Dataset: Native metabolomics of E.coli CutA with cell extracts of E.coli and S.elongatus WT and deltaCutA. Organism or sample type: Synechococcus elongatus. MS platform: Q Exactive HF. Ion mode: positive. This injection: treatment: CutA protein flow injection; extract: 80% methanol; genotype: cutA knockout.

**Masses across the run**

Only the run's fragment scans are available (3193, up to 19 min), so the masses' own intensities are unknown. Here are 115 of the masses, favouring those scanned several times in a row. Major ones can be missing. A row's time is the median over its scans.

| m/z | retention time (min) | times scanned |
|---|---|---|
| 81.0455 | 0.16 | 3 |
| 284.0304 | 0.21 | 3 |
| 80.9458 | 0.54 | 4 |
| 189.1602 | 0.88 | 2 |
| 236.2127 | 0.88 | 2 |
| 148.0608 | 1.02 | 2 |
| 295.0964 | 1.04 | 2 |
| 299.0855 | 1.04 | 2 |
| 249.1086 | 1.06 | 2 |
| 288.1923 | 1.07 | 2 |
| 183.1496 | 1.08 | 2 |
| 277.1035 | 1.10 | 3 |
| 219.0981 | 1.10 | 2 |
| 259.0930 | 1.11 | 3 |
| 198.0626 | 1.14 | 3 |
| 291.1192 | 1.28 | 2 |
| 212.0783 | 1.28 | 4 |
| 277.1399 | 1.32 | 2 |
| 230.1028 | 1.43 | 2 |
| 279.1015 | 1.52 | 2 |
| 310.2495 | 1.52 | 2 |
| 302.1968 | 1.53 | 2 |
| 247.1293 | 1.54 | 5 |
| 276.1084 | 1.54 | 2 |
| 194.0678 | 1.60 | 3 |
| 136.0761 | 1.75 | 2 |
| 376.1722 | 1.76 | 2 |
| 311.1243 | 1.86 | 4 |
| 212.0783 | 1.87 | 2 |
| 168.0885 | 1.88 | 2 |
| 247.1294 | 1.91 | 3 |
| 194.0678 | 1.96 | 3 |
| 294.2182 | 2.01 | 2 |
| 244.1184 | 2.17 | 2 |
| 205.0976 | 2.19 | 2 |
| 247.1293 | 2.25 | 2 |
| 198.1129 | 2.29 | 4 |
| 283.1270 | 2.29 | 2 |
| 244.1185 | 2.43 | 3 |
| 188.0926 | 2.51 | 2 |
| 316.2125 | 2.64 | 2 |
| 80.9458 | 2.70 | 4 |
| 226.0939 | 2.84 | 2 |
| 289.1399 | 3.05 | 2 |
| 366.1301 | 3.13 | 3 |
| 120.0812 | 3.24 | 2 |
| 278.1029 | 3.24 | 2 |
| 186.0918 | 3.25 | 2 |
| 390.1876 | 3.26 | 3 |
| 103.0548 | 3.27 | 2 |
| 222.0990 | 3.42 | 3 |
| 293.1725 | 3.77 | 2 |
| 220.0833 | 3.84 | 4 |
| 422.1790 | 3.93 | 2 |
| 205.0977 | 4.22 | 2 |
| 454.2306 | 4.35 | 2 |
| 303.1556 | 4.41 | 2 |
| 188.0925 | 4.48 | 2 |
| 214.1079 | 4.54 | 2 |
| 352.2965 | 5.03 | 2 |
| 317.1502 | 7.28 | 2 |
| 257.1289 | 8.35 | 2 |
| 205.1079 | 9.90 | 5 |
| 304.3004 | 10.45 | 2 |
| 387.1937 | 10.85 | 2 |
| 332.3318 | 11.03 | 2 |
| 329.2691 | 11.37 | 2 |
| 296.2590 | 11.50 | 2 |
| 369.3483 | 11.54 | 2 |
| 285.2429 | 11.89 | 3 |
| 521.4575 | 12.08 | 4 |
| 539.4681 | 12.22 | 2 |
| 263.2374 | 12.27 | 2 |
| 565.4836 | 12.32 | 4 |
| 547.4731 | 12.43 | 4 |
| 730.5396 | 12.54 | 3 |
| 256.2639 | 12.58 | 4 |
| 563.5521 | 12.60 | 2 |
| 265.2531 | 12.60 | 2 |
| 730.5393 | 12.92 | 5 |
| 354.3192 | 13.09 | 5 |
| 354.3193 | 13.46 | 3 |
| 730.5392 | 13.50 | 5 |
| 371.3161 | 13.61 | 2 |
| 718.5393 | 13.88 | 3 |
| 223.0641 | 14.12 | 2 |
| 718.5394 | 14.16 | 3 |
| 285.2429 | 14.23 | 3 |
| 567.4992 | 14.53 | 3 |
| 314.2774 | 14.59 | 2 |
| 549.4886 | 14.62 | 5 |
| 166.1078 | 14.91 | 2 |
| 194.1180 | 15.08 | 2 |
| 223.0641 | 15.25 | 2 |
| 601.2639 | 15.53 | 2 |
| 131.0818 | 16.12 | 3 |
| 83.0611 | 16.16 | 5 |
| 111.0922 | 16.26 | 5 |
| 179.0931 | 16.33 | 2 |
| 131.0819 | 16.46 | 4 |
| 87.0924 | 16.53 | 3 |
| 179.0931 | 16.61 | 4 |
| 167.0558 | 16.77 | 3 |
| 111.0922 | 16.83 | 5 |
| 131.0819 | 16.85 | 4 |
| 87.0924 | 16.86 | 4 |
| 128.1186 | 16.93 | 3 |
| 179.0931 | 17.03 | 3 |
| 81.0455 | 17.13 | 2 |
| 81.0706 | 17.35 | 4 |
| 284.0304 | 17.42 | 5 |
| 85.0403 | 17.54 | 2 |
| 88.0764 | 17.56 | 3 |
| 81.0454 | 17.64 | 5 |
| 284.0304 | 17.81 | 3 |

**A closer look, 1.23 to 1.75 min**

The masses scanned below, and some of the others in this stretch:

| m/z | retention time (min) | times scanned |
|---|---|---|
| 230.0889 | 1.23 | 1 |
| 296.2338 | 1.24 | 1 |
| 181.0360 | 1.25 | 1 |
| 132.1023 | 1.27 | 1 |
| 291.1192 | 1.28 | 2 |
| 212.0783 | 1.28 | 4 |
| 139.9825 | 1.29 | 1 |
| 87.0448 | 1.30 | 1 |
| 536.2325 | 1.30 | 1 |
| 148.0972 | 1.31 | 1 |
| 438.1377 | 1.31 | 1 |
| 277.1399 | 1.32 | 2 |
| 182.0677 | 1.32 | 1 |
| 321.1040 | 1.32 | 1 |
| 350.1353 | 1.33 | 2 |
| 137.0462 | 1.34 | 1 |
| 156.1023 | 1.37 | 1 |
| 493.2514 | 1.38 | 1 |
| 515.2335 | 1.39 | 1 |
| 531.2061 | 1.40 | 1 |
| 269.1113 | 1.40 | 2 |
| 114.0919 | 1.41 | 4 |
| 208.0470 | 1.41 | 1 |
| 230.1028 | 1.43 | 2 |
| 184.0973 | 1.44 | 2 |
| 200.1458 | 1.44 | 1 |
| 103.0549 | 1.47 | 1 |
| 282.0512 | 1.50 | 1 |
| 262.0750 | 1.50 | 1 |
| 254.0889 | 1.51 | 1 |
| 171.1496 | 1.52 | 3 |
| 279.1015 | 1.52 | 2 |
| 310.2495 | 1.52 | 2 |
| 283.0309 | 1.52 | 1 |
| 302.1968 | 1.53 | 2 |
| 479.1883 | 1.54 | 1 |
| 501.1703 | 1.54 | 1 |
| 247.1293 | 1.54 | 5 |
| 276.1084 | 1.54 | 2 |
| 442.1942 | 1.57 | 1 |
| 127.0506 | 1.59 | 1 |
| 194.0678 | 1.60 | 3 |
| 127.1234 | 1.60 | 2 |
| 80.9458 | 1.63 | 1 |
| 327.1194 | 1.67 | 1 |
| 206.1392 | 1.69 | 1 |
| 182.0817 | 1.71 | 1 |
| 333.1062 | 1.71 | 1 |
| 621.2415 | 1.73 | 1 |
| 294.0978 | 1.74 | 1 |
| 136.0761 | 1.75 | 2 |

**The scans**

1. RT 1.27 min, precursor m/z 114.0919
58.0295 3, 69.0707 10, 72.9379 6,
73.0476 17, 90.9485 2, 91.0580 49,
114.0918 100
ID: The ion is C6H12NO+. Possibly formed in the source.

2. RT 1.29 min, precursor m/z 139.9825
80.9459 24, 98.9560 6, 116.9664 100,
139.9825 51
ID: Likely inorganic or metal-containing ion.

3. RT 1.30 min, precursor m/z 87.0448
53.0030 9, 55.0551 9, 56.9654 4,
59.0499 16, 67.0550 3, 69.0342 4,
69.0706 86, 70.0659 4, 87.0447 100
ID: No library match. No confident formula. Precursor loses CO to 59.0499. By mass alone: 69.0342 C4H5O+, 59.0499 C3H7O+.

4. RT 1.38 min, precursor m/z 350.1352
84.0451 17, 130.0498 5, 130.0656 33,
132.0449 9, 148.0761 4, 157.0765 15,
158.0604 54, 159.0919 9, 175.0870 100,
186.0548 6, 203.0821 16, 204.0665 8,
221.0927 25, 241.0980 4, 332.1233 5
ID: Likely formula C16H19N3O6 ([M+H]+, ion C16H20N3O6+). Class: Carboxylic acids and derivatives.
Ranked candidates for C16H19N3O6 [M+H]+:
- NC(CCC(=O)NC(CC1C(=O)Nc2ccccc21)C(=O)O)C(=O)O (in silico): 0.14
- not listed: 0.86
Peak assignments:
- 84.0451 = C4H6NO+
- 130.0498 = C5H8NO3+
- 130.0656 = C9H8N+
- 132.0449 = C8H6NO+
- 157.0765 = C10H9N2+ (loss of C6H11NO6)
- 158.0604 = C10H8NO+ (loss of C6H12N2O5)
- 159.0919 = C10H11N2+ (loss of C6H9NO6)
- 175.0870 = C10H11N2O+ (loss of C6H9NO5)
- 203.0821 = C11H11N2O2+ (loss of C5H9NO4)
- 204.0665 = C11H10NO3+ (loss of C5H10N2O3)
- 221.0927 = C11H13N2O3+ (loss of C5H7NO3)

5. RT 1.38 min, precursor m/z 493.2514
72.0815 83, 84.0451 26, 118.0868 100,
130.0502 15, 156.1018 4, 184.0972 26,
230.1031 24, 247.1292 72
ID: The ion is C20H37N4O10+. Class: Carboxylic acids and derivatives.
Peak assignments:
- 72.0815 = C4H10N+
- 84.0451 = C4H6NO+
- 118.0868 = C5H12NO2+
- 130.0502 = C5H8NO3+
- 184.0972 = C9H14NO3+
- 230.1031 = C10H16NO5+
- 247.1292 = C10H19N2O5+

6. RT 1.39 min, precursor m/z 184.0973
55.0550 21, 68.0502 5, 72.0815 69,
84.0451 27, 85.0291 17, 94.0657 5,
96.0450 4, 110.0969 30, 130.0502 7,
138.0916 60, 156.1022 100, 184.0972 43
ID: The ion is C9H14NO3+. Possibly formed in the source.
Peak assignments:
- 55.0550 = C4H7+ (loss of C5H7NO3)
- 68.0502 = C4H6N+ (loss of C5H8O3)
- 72.0815 = C4H10N+ (loss of C5H4O3)
- 84.0451 = C4H6NO+ (loss of C5H8O2)
- 85.0291 = C4H5O2+ (loss of C5H9NO)
- 94.0657 = C6H8N+ (loss of C3H6O3)
- 110.0969 = C7H12N+ (loss of C2H2O3)
- 130.0502 = C5H8NO3+ (loss of C4H6)
- 138.0916 = C8H12NO+ (loss of CH2O2)
- 156.1022 = C8H14NO2+ (loss of CO)
- 184.0972 = C9H14NO3+ (precursor)

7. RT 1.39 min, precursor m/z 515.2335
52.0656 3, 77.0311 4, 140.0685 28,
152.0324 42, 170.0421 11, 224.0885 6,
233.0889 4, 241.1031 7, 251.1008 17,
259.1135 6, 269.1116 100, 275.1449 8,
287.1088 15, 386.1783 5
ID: The ion is C20H36N4NaO10+. This ion alone may not settle the call.
Peak assignments:
- 140.0685 = C5H11NNaO2+
- 152.0324 = C5H7NNaO3+
- 224.0885 = C6H14N3O6+
- 233.0889 = C7H13N4O5+
- 251.1008 = C10H16N2NaO4+
- 269.1116 = C10H18N2NaO5+
- 386.1783 = C13H28N3O10+ (loss of C7H8NNa)

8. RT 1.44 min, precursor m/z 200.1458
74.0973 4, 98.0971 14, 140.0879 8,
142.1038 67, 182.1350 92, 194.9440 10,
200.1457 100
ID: C9H18BNO3, seen as [M+H]+. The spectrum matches Triisopropanolamine borate, CC1CN2CC(C)OB(O1)OC(C)C2 (MSI level 2).

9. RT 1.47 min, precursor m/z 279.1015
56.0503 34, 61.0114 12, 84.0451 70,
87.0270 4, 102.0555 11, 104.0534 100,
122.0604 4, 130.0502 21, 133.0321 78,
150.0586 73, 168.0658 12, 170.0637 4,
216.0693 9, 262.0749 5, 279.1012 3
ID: Level 2: gamma-Glutamylmethionine | C10H18N2O5S | [M+H]+ | CSCCC(NC(=O)CCC(N)C(=O)O)C(=O)O.
Peak assignments:
- 56.0503 = C3H6N+
- 61.0114 = C2H5S+
- 84.0451 = C4H6NO+ (loss of C6H13NO4S)
- 87.0270 = C4H7S+ (loss of C6H12N2O5)
- 102.0555 = C4H8NO2+ (loss of C6H11NO3S)
- 104.0534 = C4H10NS+ (loss of C6H9NO5)
- 122.0604 = C7H8NO+
- 130.0502 = C5H8NO3+ (loss of C5H11NO2S)
- 133.0321 = C5H9O2S+ (loss of C5H10N2O3)
- 150.0586 = C5H12NO2S+ (loss of C5H7NO3)
- 168.0658 = C8H10NO3+
- 170.0637 = C8H12NOS+ (loss of C2H7NO4)
- 216.0693 = C9H14NO3S+ (loss of CH5NO2)
- 262.0749 = C10H16NO5S+ (loss of NH3)
- 279.1012 = C10H19N2O5S+ (precursor)

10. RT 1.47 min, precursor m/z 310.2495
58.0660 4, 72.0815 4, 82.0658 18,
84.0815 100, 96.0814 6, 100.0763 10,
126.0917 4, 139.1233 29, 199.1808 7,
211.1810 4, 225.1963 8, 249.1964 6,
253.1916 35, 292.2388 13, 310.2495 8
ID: Likely formula C17H31N3O2 ([M+H]+, ion C17H32N3O2+).
Peak assignments:
- 72.0815 = C4H10N+
- 82.0658 = C5H8N+
- 84.0815 = C5H10N+
- 96.0814 = C6H10N+
- 100.0763 = C5H10NO+
- 139.1233 = C8H15N2+ (loss of C9H17NO2)
- 199.1808 = C11H23N2O+ (loss of C6H9NO)
- 225.1963 = C13H25N2O+ (loss of C4H7NO)
- 249.1964 = C15H25N2O+ (loss of C2H7NO)
- 253.1916 = C14H25N2O2+ (loss of C3H7N)
- 292.2388 = C17H30N3O+ (loss of H2O)
- 310.2495 = C17H32N3O2+ (precursor)

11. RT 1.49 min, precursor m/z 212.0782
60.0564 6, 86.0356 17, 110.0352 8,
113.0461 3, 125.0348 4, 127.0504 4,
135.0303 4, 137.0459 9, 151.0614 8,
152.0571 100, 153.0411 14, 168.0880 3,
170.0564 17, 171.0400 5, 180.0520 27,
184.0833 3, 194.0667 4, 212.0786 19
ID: Likely formula C7H9N5O3 ([M+H]+, ion C7H10N5O3+).
Peak assignments:
- 110.0352 = C4H4N3O+ (loss of C3H6N2O2)
- 135.0303 = C5H3N4O+ (loss of C2H7NO2)
- 137.0459 = C5H5N4O+ (loss of C2H5NO2)
- 151.0614 = C6H7N4O+ (loss of CH3NO2)
- 152.0571 = C5H6N5O+ (loss of C2H4O2)
- 153.0411 = C5H5N4O2+ (loss of C2H5NO)
- 170.0564 = C6H8N3O3+ (loss of CH2N2)
- 180.0520 = C6H6N5O2+ (loss of CH4O)
- 212.0786 = C7H10N5O3+ (precursor)

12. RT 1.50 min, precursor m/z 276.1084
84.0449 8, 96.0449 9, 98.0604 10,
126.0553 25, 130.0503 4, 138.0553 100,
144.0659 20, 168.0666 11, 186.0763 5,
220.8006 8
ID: The ion is C11H18NO7+.
Peak assignments:
- 84.0449 = C4H6NO+ (loss of C7H12O6)
- 96.0449 = C5H6NO+ (loss of C6H12O6)
- 98.0604 = C5H8NO+ (loss of C6H10O6)
- 126.0553 = C6H8NO2+ (loss of C5H10O5)
- 138.0553 = C7H8NO2+ (loss of C4H10O5)
- 144.0659 = C6H10NO3+ (loss of C5H8O4)
- 168.0666 = C8H10NO3+ (loss of C3H8O4)
- 186.0763 = C8H12NO4+ (loss of C3H6O3)

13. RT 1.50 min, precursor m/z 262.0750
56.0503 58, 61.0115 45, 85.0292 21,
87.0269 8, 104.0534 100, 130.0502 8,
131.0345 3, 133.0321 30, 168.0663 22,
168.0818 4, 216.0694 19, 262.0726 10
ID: Comes out with scan 9, and the two masses fit one molecule, C10H18N2O5S, as [M+H]+ there and [M+H-NH3]+ here. That would make the ion C10H16NO5S+.
Ranked candidates for C10H15NO5S [M+H]+:
- CSCCC(NC(=O)C1CCC(=O)O1)C(=O)O (in silico): 0.05
- CSCCC(NC(=O)C1=COCCO1)C(=O)O: 0.05
- CSCCC(NC(=O)CCC(=O)C=O)C(=O)O (in silico): 0.04
- not listed: 0.86
Peak assignments:
- 56.0503 = C3H6N+
- 61.0115 = C2H5S+
- 85.0292 = C4H5O2+ (loss of C6H11NO3S)
- 87.0269 = C4H7S+ (loss of C6H9NO5)
- 104.0534 = C4H10NS+ (loss of C6H6O5)
- 130.0502 = C5H8NO3+ (loss of C5H8O2S)
- 133.0321 = C5H9O2S+ (loss of C5H7NO3)
- 168.0663 = C8H10NO3+ (loss of C2H6O2S)
- 216.0694 = C9H14NO3S+ (loss of CH2O2)
- 262.0726 = C10H16NO5S+ (precursor)

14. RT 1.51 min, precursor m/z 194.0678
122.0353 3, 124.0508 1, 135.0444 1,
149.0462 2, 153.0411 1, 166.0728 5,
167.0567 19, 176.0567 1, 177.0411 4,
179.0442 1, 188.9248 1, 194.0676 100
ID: Likely formula C7H7N5O2 ([M+H]+, ion C7H8N5O2+).
Ranked candidates for C7H7N5O2 [M+H]+:
- 6-(hydroxymethyl)-2-imino-1H-pteridin-4-ol, N=c1nc(O)c2nc(CO)cnc2[nH]1: 0.43
- 2-amino-3-methyl-5H-pteridine-4,6-dione, Cn1c(N)nc2ncc(=O)[nH]c2c1=O: 0.08
- 2-amino-7-methyl-3,5-dihydropteridine-4,6-dione, Cc1nc2[nH]c(=N)nc(O)c2[nH]c1=O: 0.05
- 2-amino-3-methyl-8H-pteridine-4,7-dione, Cn1c(N)nc2[nH]c(=O)cnc2c1=O: 0.03
- not listed: 0.41
Peak assignments:
- 122.0353 = C5H4N3O+ (loss of C2H4N2O)
- 149.0462 = C6H5N4O+ (loss of CH3NO)
- 166.0728 = C6H8N5O+ (loss of CO)
- 167.0567 = C6H7N4O2+ (loss of HCN)
- 177.0411 = C7H5N4O2+ (loss of NH3)
- 194.0676 = C7H8N5O2+ (precursor)

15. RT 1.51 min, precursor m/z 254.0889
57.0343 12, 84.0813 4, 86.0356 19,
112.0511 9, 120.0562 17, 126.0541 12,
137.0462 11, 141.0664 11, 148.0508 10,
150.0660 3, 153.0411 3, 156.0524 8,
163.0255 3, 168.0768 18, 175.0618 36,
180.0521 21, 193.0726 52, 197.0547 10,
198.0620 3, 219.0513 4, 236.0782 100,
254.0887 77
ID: Likely formula C9H11N5O4 ([M+H]+, ion C9H12N5O4+).
Ranked candidates for C9H11N5O4 [M+H]+:
- CCC(=O)C1=Nc2c([nH]c(N)nc2=O)N(O)C1O (in silico): 0.07
- CC(O)C(O)C1=NC2=NC(=N)NC(=O)C2NC1=O: 0.04
- CC(O)C(=O)C1=Nc2c([nH]c(N)nc2=O)NC1O (in silico): 0.04
- not listed: 0.85
Peak assignments:
- 57.0343 = C3H5O+ (loss of C6H7N5O3)
- 84.0813 = C5H10N+ (loss of C4H2N4O4)
- 112.0511 = C4H6N3O+ (loss of C5H6N2O3)
- 120.0562 = C6H6N3+ (loss of C3H6N2O4)
- 126.0541 = C4H6N4O+•
- 137.0462 = C5H5N4O+ (loss of C4H7NO3)
- 141.0664 = C6H9N2O2+ (loss of C3H3N3O2)
- 148.0508 = C7H6N3O+ (loss of C2H6N2O3)
- 168.0768 = C7H10N3O2+ (loss of C2H2N2O2)
- 175.0618 = C8H7N4O+ (loss of CH5NO3)
- 180.0521 = C6H6N5O2+ (loss of C3H6O2)
- 193.0726 = C8H9N4O2+ (loss of CH3NO2)
- 197.0547 = C6H7N5O3+•
- 236.0782 = C9H10N5O3+ (loss of H2O)
- 254.0887 = C9H12N5O4+ (precursor)

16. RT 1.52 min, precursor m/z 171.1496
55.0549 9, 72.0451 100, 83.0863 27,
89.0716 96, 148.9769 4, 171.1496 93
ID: Likely formula C9H18N2O ([M+H]+, ion C9H19N2O+).
Ranked candidates for C9H18N2O [M+H]+:
- 3-Cyclohexyl-1,1-dimethylurea, CN(C)C(=O)NC1CCCCC1: 0.28
- not listed: 0.72
Peak assignments:
- 55.0549 = C4H7+ (loss of C5H12N2O)
- 72.0451 = C3H6NO+ (loss of C6H13N)
- 83.0863 = C6H11+ (loss of C3H8N2O)
- 89.0716 = C3H9N2O+ (loss of C6H10)
- 171.1496 = C9H19N2O+ (precursor)

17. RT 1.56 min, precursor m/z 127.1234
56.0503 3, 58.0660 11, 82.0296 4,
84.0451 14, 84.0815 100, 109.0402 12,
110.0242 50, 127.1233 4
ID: The ion is C7H15N2+.
Peak assignments:
- 58.0660 = C3H8N+ (loss of C4H7N)
- 84.0815 = C5H10N+ (loss of C2H5N)
- 127.1233 = C7H15N2+ (precursor)

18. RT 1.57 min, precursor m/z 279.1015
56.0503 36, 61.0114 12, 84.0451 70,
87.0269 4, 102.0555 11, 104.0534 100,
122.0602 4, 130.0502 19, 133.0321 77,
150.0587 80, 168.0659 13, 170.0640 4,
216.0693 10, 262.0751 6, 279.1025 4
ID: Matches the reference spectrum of gamma-Glutamylmethionine. Formula C10H18N2O5S, ion [M+H]+, structure CSCCC(NC(=O)CCC(N)C(=O)O)C(=O)O.
Peak assignments:
- 56.0503 = C3H6N+
- 61.0114 = C2H5S+
- 84.0451 = C4H6NO+ (loss of C6H13NO4S)
- 87.0269 = C4H7S+ (loss of C6H12N2O5)
- 102.0555 = C4H8NO2+ (loss of C6H11NO3S)
- 104.0534 = C4H10NS+ (loss of C6H9NO5)
- 122.0602 = C7H8NO+
- 130.0502 = C5H8NO3+ (loss of C5H11NO2S)
- 133.0321 = C5H9O2S+ (loss of C5H10N2O3)
- 150.0587 = C5H12NO2S+ (loss of C5H7NO3)
- 168.0659 = C8H10NO3+
- 170.0640 = C8H12NOS+ (loss of C2H7NO4)
- 216.0693 = C9H14NO3S+ (loss of CH5NO2)
- 262.0751 = C10H16NO5S+ (loss of NH3)
- 279.1025 = C10H19N2O5S+ (precursor)

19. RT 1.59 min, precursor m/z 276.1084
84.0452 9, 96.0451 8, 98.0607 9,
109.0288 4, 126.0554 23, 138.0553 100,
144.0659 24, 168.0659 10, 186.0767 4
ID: The ion is C11H18NO7+. Class: Organooxygen compounds.
Peak assignments:
- 84.0452 = C4H6NO+ (loss of C7H12O6)
- 96.0451 = C5H6NO+ (loss of C6H12O6)
- 98.0607 = C5H8NO+ (loss of C6H10O6)
- 109.0288 = C6H5O2+ (loss of C5H13NO5)
- 126.0554 = C6H8NO2+ (loss of C5H10O5)
- 138.0553 = C7H8NO2+ (loss of C4H10O5)
- 144.0659 = C6H10NO3+ (loss of C5H8O4)
- 168.0659 = C8H10NO3+ (loss of C3H8O4)
- 186.0767 = C8H12NO4+ (loss of C3H6O3)

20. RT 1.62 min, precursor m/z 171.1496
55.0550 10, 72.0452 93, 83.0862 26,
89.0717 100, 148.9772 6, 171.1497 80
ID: Likely formula C9H18N2O ([M+H]+, ion C9H19N2O+).
Ranked candidates for C9H18N2O [M+H]+:
- 3-Cyclohexyl-1,1-dimethylurea, CN(C)C(=O)NC1CCCCC1: 0.28
- not listed: 0.72
Peak assignments:
- 55.0550 = C4H7+ (loss of C5H12N2O)
- 72.0452 = C3H6NO+ (loss of C6H13N)
- 83.0862 = C6H11+ (loss of C3H8N2O)
- 89.0717 = C3H9N2O+ (loss of C6H10)
- 171.1497 = C9H19N2O+ (precursor)

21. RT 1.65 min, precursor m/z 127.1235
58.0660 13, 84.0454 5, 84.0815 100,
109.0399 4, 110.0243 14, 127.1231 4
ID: The ion is C7H15N2+.
Peak assignments:
- 58.0660 = C3H8N+ (loss of C4H7N)
- 84.0815 = C5H10N+ (loss of C2H5N)
- 127.1231 = C7H15N2+ (precursor)

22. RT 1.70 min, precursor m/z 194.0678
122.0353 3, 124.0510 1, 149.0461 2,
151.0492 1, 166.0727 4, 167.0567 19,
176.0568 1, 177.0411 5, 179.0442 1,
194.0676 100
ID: Likely formula C7H7N5O2 ([M+H]+, ion C7H8N5O2+).
Ranked candidates for C7H7N5O2 [M+H]+:
- 6-(hydroxymethyl)-2-imino-1H-pteridin-4-ol, N=c1nc(O)c2nc(CO)cnc2[nH]1: 0.43
- 2-amino-3-methyl-5H-pteridine-4,6-dione, Cn1c(N)nc2ncc(=O)[nH]c2c1=O: 0.08
- 2-amino-7-methyl-3,5-dihydropteridine-4,6-dione, Cc1nc2[nH]c(=N)nc(O)c2[nH]c1=O: 0.05
- 2-amino-3-methyl-8H-pteridine-4,7-dione, Cn1c(N)nc2[nH]c(=O)cnc2c1=O: 0.03
- not listed: 0.41
Peak assignments:
- 122.0353 = C5H4N3O+ (loss of C2H4N2O)
- 149.0461 = C6H5N4O+ (loss of CH3NO)
- 166.0727 = C6H8N5O+ (loss of CO)
- 167.0567 = C6H7N4O2+ (loss of HCN)
- 177.0411 = C7H5N4O2+ (loss of NH3)
- 194.0676 = C7H8N5O2+ (precursor)

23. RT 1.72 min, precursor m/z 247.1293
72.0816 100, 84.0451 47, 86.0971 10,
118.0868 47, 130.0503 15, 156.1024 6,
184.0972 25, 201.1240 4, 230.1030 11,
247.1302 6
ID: The ion is C10H19N2O5+.
Peak assignments:
- 72.0816 = C4H10N+ (loss of C6H9NO5)
- 84.0451 = C4H6NO+ (loss of C6H13NO4)
- 86.0971 = C5H12N+ (loss of C5H7NO5)
- 118.0868 = C5H12NO2+ (loss of C5H7NO3)
- 130.0503 = C5H8NO3+ (loss of C5H11NO2)
- 156.1024 = C8H14NO2+ (loss of C2H5NO3)
- 184.0972 = C9H14NO3+ (loss of CH5NO2)
- 201.1240 = C9H17N2O3+ (loss of CH2O2)
- 230.1030 = C10H16NO5+ (loss of NH3)
- 247.1302 = C10H19N2O5+ (precursor)

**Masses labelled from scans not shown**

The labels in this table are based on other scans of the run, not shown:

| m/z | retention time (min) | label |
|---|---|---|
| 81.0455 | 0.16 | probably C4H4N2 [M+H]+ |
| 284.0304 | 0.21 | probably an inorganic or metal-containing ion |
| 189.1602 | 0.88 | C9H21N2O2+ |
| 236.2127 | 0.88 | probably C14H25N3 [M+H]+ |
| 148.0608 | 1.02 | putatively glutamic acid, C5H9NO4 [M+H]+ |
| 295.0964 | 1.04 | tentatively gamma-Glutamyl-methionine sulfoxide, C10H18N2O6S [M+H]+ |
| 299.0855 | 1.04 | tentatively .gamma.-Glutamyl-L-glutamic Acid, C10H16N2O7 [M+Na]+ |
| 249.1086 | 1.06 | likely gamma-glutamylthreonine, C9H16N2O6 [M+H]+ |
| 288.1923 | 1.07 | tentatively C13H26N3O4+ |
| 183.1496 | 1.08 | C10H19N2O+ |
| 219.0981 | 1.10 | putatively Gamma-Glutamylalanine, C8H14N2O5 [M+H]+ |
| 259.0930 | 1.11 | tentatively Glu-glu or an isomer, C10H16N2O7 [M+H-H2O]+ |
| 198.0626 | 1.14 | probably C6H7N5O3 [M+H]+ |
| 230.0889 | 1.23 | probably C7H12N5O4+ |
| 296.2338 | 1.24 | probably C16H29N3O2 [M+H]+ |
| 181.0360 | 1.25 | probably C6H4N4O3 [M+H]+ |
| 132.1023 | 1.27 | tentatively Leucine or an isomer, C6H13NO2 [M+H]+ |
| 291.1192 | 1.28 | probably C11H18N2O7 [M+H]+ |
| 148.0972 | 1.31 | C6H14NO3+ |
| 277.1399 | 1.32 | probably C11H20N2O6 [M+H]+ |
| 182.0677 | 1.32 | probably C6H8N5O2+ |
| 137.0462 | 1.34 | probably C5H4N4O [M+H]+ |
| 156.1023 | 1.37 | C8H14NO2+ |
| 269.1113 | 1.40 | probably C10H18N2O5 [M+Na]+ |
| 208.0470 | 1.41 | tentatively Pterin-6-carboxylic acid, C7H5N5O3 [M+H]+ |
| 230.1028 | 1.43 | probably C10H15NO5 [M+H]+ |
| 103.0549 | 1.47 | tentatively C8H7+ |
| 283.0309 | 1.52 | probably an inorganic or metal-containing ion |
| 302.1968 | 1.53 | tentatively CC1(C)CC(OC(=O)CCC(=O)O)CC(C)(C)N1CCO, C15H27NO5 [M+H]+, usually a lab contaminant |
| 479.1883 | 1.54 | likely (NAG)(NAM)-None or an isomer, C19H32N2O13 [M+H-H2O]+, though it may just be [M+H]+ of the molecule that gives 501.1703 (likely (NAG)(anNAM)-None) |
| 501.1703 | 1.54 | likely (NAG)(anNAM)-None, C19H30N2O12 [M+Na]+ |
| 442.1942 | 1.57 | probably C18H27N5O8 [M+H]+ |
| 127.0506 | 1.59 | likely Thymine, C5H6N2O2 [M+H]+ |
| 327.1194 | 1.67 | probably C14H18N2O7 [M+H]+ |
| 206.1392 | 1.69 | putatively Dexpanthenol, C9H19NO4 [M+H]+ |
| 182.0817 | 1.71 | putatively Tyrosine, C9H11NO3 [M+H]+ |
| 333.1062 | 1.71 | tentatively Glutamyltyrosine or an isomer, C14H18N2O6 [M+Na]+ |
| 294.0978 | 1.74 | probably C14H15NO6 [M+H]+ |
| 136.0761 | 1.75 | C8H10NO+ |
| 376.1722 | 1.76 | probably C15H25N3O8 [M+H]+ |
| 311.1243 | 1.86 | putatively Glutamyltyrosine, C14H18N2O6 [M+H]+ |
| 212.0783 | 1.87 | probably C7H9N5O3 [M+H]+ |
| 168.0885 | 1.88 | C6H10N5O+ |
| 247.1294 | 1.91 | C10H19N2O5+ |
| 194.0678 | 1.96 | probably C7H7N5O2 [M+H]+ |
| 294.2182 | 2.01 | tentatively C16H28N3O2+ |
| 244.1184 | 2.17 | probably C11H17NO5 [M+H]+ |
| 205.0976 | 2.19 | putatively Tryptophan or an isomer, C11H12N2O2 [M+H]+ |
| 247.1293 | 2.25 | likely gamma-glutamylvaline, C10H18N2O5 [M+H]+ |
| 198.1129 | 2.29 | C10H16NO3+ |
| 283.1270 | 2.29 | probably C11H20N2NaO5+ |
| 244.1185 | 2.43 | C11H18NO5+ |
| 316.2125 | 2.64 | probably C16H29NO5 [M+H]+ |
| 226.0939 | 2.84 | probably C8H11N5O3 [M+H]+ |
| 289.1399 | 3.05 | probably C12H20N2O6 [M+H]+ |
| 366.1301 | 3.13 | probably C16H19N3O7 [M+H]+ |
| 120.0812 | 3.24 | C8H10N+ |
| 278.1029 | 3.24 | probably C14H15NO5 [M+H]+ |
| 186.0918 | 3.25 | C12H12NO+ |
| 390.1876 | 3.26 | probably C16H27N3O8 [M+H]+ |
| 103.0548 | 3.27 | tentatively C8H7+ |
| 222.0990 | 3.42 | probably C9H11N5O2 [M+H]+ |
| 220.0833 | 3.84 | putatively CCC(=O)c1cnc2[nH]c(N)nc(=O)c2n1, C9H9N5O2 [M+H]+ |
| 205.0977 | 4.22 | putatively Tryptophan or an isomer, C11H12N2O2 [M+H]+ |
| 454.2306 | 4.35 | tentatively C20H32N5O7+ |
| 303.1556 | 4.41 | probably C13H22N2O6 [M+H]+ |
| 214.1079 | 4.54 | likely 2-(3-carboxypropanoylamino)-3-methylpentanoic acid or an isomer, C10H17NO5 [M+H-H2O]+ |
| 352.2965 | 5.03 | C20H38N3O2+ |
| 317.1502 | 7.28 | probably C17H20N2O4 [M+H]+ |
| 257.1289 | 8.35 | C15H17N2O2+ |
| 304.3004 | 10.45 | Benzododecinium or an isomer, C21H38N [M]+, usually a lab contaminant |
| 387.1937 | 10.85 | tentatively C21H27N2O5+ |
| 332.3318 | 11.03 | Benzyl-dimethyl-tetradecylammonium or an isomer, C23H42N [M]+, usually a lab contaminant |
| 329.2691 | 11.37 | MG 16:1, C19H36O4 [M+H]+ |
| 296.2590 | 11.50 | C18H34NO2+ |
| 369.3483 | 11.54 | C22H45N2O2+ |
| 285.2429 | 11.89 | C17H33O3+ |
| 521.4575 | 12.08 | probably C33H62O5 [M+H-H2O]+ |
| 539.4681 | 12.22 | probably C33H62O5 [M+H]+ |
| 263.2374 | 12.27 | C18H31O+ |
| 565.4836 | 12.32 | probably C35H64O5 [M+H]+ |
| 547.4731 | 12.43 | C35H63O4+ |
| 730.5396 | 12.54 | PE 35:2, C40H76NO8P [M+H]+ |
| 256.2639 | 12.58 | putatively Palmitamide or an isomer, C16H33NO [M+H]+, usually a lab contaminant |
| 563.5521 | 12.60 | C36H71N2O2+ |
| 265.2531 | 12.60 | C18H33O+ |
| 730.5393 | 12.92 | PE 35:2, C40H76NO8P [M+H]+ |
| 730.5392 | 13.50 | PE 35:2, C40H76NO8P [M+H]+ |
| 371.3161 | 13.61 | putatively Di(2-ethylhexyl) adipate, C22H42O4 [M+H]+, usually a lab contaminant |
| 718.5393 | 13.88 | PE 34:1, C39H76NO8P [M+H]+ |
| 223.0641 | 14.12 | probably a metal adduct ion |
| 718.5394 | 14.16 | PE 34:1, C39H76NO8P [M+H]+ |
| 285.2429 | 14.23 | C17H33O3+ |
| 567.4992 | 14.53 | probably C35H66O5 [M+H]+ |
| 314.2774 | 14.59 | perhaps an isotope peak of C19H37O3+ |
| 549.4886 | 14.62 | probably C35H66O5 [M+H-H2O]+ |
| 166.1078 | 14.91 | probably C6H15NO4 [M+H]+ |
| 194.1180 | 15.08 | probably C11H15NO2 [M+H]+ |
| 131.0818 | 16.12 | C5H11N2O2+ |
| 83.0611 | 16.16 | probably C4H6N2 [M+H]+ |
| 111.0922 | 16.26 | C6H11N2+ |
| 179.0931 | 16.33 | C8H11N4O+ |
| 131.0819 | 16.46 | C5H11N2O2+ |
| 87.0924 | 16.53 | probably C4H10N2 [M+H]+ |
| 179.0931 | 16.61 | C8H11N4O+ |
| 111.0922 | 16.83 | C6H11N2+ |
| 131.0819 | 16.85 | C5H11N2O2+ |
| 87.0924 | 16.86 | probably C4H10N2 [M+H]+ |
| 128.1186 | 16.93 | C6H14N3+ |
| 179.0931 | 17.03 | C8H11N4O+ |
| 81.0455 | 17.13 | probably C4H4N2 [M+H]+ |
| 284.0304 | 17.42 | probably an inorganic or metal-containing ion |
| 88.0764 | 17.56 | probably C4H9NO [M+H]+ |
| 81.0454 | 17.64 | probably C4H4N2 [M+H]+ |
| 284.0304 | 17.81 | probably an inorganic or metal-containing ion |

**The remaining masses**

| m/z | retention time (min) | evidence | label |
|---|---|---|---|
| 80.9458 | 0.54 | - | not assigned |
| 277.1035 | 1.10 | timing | probably [M+H]+ of the molecule that gives 299.0855 (tentatively .gamma.-Glutamyl-L-glutamic Acid) |
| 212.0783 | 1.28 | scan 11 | probably C7H9N5O3 [M+H]+ |
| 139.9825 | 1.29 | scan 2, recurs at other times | probably an inorganic or metal-containing ion (perhaps background, or a peak's tail) |
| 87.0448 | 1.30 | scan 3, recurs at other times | not assigned (perhaps background, or a peak's tail) |
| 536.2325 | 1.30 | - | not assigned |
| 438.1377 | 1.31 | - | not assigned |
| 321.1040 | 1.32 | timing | probably [M+2Na-H]+ of the molecule that gives 277.1399 (C11H20N2O6) |
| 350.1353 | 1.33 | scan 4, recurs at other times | probably C16H19N3O6 [M+H]+ (perhaps background, or a peak's tail) |
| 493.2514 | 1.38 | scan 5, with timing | probably [2M+H]+ of the molecule that gives 269.1113 (C10H18N2O5) |
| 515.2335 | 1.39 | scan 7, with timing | probably [2M+Na]+ of the molecule that gives 269.1113 (C10H18N2O5) |
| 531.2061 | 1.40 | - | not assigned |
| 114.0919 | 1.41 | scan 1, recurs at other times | probably C6H12NO+ (perhaps background, or a peak's tail) |
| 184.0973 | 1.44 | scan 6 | C9H14NO3+ |
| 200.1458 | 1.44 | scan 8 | putatively Triisopropanolamine borate, C9H18BNO3 [M+H]+, usually a lab contaminant |
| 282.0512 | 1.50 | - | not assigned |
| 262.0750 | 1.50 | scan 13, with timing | probably [M+H-NH3]+ of the molecule that gives 279.1015 (putatively gamma-Glutamylmethionine) |
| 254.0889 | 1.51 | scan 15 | probably C9H11N5O4 [M+H]+ |
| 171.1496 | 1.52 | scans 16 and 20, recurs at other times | probably C9H18N2O [M+H]+ (perhaps background, or a peak's tail) |
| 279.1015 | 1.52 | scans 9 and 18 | putatively gamma-Glutamylmethionine, C10H18N2O5S [M+H]+ |
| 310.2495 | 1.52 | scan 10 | probably C17H31N3O2 [M+H]+ |
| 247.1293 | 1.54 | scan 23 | C10H19N2O5+ |
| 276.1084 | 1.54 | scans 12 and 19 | C11H18NO7+ |
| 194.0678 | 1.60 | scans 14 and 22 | probably C7H7N5O2 [M+H]+ |
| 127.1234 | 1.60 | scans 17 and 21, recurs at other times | C7H15N2+ (perhaps background, or a peak's tail) |
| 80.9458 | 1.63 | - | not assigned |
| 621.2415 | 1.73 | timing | probably [2M+H]+ of the molecule that gives 333.1062 (tentatively Glutamyltyrosine or an isomer) |
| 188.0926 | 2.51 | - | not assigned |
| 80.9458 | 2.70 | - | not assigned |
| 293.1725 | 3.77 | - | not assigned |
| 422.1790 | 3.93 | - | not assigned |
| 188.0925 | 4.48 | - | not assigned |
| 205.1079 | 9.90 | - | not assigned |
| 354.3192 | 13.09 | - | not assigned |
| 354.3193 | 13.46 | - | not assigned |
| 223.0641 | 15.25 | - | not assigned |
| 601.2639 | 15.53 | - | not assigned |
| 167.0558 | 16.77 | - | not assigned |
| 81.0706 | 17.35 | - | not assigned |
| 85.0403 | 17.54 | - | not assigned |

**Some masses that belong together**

- At 1.04 min, 2 masses probably come from one molecule, tentatively .gamma.-Glutamyl-L-glutamic Acid (C10H16N2O7): 299.0855 [M+Na]+ and 277.1035 [M+H]+.
- At 1.32 min, 2 masses probably come from one molecule, C11H20N2O6: 277.1399 [M+H]+ and 321.1040 [M+2Na-H]+.
- At 1.40 min, 3 masses probably come from one molecule, C10H18N2O5: 269.1113 [M+Na]+, 493.2514 [2M+H]+ and 515.2335 [2M+Na]+.
- At 1.52 min, 2 masses probably come from one molecule, putatively gamma-Glutamylmethionine (C10H18N2O5S): 279.1015 [M+H]+ and 262.0750 [M+H-NH3]+.
- At 1.71 min, 2 masses probably come from one molecule, tentatively Glutamyltyrosine or an isomer (C14H18N2O6): 333.1062 [M+Na]+ and 621.2415 [2M+H]+.